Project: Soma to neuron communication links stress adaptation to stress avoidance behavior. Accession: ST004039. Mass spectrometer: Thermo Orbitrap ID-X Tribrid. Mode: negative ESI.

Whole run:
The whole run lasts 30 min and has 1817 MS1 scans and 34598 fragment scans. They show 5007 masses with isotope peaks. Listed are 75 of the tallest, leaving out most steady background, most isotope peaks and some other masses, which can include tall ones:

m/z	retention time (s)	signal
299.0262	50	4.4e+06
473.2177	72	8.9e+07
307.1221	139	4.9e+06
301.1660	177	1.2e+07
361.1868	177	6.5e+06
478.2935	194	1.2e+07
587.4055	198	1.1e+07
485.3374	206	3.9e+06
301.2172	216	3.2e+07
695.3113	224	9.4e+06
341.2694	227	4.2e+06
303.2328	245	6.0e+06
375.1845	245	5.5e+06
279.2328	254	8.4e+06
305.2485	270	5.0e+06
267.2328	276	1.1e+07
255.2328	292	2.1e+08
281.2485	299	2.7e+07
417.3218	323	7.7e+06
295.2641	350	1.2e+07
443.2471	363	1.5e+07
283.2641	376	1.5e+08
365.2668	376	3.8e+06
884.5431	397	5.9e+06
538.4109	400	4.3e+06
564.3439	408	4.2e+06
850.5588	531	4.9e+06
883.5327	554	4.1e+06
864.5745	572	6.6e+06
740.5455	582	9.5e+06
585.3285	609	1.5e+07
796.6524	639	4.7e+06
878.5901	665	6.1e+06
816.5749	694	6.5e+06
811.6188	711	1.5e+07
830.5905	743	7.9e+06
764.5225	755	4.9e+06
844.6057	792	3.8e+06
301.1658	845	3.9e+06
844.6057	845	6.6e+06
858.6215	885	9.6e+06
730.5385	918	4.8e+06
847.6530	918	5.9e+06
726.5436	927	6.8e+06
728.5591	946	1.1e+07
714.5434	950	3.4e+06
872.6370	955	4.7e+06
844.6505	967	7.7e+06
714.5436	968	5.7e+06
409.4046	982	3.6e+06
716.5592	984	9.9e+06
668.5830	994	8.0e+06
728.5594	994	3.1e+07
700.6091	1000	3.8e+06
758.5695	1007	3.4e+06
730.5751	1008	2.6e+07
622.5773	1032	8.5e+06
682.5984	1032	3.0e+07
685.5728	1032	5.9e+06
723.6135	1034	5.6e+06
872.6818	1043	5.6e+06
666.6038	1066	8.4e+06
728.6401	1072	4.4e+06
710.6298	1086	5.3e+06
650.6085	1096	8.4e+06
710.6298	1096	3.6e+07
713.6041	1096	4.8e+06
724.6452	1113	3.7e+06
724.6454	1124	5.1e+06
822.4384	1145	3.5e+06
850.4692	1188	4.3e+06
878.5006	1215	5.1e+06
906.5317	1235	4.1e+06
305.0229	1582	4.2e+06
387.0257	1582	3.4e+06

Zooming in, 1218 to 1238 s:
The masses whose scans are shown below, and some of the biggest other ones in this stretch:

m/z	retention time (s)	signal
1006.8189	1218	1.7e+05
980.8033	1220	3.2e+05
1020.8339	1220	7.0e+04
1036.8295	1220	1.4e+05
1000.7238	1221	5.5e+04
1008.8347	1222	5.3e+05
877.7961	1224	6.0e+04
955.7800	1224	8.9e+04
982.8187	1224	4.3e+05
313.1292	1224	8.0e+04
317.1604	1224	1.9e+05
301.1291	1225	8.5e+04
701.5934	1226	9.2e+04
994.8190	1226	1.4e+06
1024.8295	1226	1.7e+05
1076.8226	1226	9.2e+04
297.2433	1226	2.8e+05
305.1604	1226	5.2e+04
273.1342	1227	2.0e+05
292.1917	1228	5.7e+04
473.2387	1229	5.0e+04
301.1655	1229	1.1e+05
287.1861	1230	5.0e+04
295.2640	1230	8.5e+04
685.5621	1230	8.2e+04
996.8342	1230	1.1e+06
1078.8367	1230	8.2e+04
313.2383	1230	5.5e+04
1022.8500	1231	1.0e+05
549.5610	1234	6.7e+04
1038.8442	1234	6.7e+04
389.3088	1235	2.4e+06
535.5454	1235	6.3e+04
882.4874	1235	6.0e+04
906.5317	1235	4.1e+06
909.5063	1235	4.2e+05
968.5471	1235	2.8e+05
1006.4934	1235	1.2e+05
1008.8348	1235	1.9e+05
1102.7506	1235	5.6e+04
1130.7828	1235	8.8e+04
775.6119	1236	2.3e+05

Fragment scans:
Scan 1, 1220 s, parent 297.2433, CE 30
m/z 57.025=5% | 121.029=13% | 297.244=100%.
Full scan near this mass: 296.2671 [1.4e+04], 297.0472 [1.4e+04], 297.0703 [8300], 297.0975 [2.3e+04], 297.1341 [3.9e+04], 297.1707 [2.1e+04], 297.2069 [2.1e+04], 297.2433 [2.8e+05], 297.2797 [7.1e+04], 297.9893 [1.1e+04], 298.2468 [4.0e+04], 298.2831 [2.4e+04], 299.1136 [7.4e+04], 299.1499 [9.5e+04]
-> Ion formula C18H33O3-; adduct and structure open. A better scan would help confirm this.

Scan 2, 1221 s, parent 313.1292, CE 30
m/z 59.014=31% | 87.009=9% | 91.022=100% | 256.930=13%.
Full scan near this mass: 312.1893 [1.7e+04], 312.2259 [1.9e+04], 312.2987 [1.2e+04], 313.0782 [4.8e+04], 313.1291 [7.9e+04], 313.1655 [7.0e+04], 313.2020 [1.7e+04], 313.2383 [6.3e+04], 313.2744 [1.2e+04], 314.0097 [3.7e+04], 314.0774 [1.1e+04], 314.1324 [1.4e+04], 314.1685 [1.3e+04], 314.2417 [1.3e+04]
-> Ion formula C15H21O7-; adduct and structure open. This ion alone may not settle the call. Some main peaks are unassigned, so the spectrum may be mixed. The spectrum may be mixed.

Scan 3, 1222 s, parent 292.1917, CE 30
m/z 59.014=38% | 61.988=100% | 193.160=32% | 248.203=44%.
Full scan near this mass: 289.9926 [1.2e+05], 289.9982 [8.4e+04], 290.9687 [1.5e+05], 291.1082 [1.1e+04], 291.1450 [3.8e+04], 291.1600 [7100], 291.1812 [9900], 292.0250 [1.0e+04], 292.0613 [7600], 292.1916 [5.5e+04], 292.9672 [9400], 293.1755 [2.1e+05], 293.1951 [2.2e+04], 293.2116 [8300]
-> Ion formula probably C17H26NO3-. A better scan would help confirm this.
Assigned peaks:
59.014 C2H3O2-
193.160 C13H21O-

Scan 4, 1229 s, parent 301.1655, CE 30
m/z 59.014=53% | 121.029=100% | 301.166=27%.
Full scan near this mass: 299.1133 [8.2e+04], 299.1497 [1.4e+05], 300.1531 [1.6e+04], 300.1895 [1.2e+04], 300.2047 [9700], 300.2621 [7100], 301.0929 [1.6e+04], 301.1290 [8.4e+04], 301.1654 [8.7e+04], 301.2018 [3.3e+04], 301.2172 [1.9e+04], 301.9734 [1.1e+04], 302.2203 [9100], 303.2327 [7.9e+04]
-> Ion formula probably C15H25O6-. The spectrum may be mixed.
Assigned peaks:
59.014 C2H3O2-
121.029 C7H5O2-
301.166 C15H25O6- precursor

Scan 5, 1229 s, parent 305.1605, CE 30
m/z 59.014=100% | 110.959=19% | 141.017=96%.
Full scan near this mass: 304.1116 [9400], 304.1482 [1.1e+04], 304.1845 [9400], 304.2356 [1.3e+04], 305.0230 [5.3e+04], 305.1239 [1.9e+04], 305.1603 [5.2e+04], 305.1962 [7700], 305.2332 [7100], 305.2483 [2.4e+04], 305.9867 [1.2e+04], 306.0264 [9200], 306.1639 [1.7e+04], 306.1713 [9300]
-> Ion formula probably C14H25O7-. A better scan would help confirm this. The spectrum may be mixed.

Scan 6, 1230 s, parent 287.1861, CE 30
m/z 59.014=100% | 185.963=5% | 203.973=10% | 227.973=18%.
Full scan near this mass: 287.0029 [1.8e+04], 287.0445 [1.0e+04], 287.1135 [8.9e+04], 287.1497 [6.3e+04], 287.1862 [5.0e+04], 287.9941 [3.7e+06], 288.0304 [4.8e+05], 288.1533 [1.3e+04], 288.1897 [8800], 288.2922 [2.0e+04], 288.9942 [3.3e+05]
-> Ion formula probably C15H27O5-. This ion alone may not settle the call. The spectrum may be mixed.
Assigned peaks:
59.014 C2H3O2-

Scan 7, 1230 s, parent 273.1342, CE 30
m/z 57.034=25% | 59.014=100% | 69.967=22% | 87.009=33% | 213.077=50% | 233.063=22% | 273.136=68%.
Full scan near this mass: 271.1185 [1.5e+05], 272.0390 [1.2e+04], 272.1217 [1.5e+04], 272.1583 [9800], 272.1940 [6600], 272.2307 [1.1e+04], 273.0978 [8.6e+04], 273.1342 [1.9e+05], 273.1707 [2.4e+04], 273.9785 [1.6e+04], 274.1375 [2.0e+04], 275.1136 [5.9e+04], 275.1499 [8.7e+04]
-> Tentative formulas, best first: C13H21O6- 0.89. If right, neutral C13H22O6, [M-H]-. Under C13H21O6-: fragments: 213.077 C10H13O5-, 87.009 C3H3O3-, 59.014 C2H3O2-, 57.034 C3H5O-. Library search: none.

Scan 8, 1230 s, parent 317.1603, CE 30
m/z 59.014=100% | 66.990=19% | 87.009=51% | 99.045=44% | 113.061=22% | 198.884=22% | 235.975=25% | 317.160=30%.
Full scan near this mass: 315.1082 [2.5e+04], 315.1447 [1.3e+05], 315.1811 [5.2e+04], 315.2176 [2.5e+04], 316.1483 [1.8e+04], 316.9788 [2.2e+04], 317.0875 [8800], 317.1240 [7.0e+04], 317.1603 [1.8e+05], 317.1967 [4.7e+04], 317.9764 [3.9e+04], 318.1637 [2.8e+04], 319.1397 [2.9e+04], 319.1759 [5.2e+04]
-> Ion formula probably C15H25O7-.
Assigned peaks:
59.014 C2H3O2-
87.009 C3H3O3-
99.045 C5H7O2-
113.061 C6H9O2-
317.160 C15H25O7- precursor

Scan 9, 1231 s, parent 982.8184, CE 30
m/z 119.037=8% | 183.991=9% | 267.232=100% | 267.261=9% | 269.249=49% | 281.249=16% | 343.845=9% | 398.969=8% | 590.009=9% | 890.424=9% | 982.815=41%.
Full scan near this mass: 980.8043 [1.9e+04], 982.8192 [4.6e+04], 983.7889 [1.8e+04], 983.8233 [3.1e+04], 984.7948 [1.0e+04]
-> Likely formula C58H114NO8P ([M-H]-, ion C58H113NO8P-). Likely class: Glycerophospholipids.
Assigned peaks:
267.232 C17H31O2-
269.249 C17H33O2-
281.249 C18H33O2-
982.815 C58H113NO8P- precursor

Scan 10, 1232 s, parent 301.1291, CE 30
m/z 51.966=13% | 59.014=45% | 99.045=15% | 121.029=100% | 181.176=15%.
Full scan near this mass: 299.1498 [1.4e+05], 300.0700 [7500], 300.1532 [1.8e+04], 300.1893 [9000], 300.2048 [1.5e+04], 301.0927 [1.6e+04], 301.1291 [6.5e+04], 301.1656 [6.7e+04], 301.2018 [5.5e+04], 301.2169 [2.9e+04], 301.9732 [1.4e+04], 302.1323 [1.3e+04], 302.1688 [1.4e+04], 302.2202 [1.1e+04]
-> Ion formula probably C14H21O7-. A better scan would help confirm this. The spectrum may be mixed.
Assigned peaks:
59.014 C2H3O2-
99.045 C5H7O2-
121.029 C7H5O2-

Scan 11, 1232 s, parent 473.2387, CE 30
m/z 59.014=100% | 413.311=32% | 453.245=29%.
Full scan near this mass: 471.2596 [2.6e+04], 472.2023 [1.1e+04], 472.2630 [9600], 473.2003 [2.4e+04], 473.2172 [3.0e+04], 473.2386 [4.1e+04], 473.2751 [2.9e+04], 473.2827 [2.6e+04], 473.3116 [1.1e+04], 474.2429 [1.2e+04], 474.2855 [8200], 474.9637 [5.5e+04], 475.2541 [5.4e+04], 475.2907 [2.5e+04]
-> Ion formula probably C23H37O10-. This ion alone may not settle the call. The spectrum may be mixed.
Assigned peaks:
59.014 C2H3O2-

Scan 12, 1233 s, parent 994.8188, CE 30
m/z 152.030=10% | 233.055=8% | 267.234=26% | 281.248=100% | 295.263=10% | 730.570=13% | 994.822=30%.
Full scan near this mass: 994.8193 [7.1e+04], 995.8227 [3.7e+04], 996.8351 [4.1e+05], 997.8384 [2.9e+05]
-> Ion formula probably C59H113NO8P-. A better scan would help confirm this.
Assigned peaks:
281.248 C18H33O2-
994.822 C59H113NO8P- precursor

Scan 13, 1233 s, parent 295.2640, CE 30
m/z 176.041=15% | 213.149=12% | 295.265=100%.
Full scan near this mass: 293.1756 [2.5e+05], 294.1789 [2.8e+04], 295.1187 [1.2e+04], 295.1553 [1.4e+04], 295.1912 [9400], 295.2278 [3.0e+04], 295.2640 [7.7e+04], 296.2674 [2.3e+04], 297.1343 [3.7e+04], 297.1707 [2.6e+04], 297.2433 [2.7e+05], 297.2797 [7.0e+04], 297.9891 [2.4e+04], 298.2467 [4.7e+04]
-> Ion formula probably C19H35O2-. A better scan would help confirm this.

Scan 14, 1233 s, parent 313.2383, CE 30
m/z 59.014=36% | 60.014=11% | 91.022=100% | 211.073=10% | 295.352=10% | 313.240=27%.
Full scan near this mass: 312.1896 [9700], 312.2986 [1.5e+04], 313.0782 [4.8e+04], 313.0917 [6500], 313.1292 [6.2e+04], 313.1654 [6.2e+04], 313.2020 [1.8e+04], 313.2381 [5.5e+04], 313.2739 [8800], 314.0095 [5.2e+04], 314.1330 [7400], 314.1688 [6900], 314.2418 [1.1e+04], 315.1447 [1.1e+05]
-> Ion formula probably C18H33O4-. A better scan would help confirm this. Some main peaks are unassigned, so the spectrum may be mixed. The spectrum may be mixed.

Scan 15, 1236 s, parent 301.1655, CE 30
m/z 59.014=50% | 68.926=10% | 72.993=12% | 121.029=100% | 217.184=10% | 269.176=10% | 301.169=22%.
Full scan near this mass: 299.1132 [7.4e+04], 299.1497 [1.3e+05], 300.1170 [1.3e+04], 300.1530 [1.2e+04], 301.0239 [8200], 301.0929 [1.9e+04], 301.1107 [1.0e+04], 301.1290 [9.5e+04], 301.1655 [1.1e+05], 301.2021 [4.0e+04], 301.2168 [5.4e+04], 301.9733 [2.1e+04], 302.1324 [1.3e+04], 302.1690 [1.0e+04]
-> Ion formula C15H25O6-; adduct and structure open.
Assigned peaks:
59.014 C2H3O2-
72.993 C2HO3-
121.029 C7H5O2-
301.169 C15H25O6- precursor

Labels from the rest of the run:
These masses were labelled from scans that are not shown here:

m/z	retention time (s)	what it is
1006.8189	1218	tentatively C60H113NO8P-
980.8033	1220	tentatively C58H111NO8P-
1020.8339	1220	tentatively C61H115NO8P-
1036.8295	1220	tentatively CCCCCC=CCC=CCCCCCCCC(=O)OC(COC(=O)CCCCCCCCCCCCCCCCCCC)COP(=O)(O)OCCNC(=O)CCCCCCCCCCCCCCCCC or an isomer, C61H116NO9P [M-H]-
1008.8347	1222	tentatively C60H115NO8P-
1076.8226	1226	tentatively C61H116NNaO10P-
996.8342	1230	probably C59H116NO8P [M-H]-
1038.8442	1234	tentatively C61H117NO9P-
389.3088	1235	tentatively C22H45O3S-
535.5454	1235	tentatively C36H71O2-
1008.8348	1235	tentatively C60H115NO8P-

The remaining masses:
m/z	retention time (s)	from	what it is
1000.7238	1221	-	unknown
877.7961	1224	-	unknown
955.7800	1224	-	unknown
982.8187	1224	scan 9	probably C58H114NO8P [M-H]-
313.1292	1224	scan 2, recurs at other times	probably C15H21O7- (the spectrum may be mixed) (perhaps background, or a peak's tail)
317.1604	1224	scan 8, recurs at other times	tentatively C15H25O7- (perhaps background, or a peak's tail)
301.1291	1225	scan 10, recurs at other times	tentatively C14H21O7- (the spectrum may be mixed) (perhaps background, or a peak's tail)
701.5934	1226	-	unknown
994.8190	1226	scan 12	tentatively C59H113NO8P-
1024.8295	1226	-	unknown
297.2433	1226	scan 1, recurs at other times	probably C18H33O3- (perhaps background, or a peak's tail)
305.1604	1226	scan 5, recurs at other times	tentatively C14H25O7- (the spectrum may be mixed) (perhaps background, or a peak's tail)
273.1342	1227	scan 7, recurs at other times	unknown (perhaps background, or a peak's tail)
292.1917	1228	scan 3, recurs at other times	tentatively C17H26NO3- (perhaps background, or a peak's tail)
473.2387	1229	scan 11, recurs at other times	tentatively C23H37O10- (the spectrum may be mixed) (perhaps background, or a peak's tail)
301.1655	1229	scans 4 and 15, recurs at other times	tentatively C15H25O6- (the spectrum may be mixed) (perhaps background, or a peak's tail)
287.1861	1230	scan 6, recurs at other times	tentatively C15H27O5- (the spectrum may be mixed) (perhaps background, or a peak's tail)
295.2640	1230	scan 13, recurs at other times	tentatively C19H35O2- (perhaps background, or a peak's tail)
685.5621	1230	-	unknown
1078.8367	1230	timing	probably [M-H+CH3COONa]- of the molecule that gives 996.8342 (C59H116NO8P)
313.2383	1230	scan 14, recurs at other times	tentatively C18H33O4- (the spectrum may be mixed) (perhaps background, or a peak's tail)
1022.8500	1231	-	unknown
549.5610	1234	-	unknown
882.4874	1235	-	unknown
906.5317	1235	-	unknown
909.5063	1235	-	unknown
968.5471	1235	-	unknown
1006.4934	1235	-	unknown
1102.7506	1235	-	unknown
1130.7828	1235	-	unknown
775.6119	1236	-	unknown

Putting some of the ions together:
- At 1230 s, 2 masses probably come from one molecule, C59H116NO8P: 996.8342 [M-H]- and 1078.8367 [M-H+CH3COONa]-.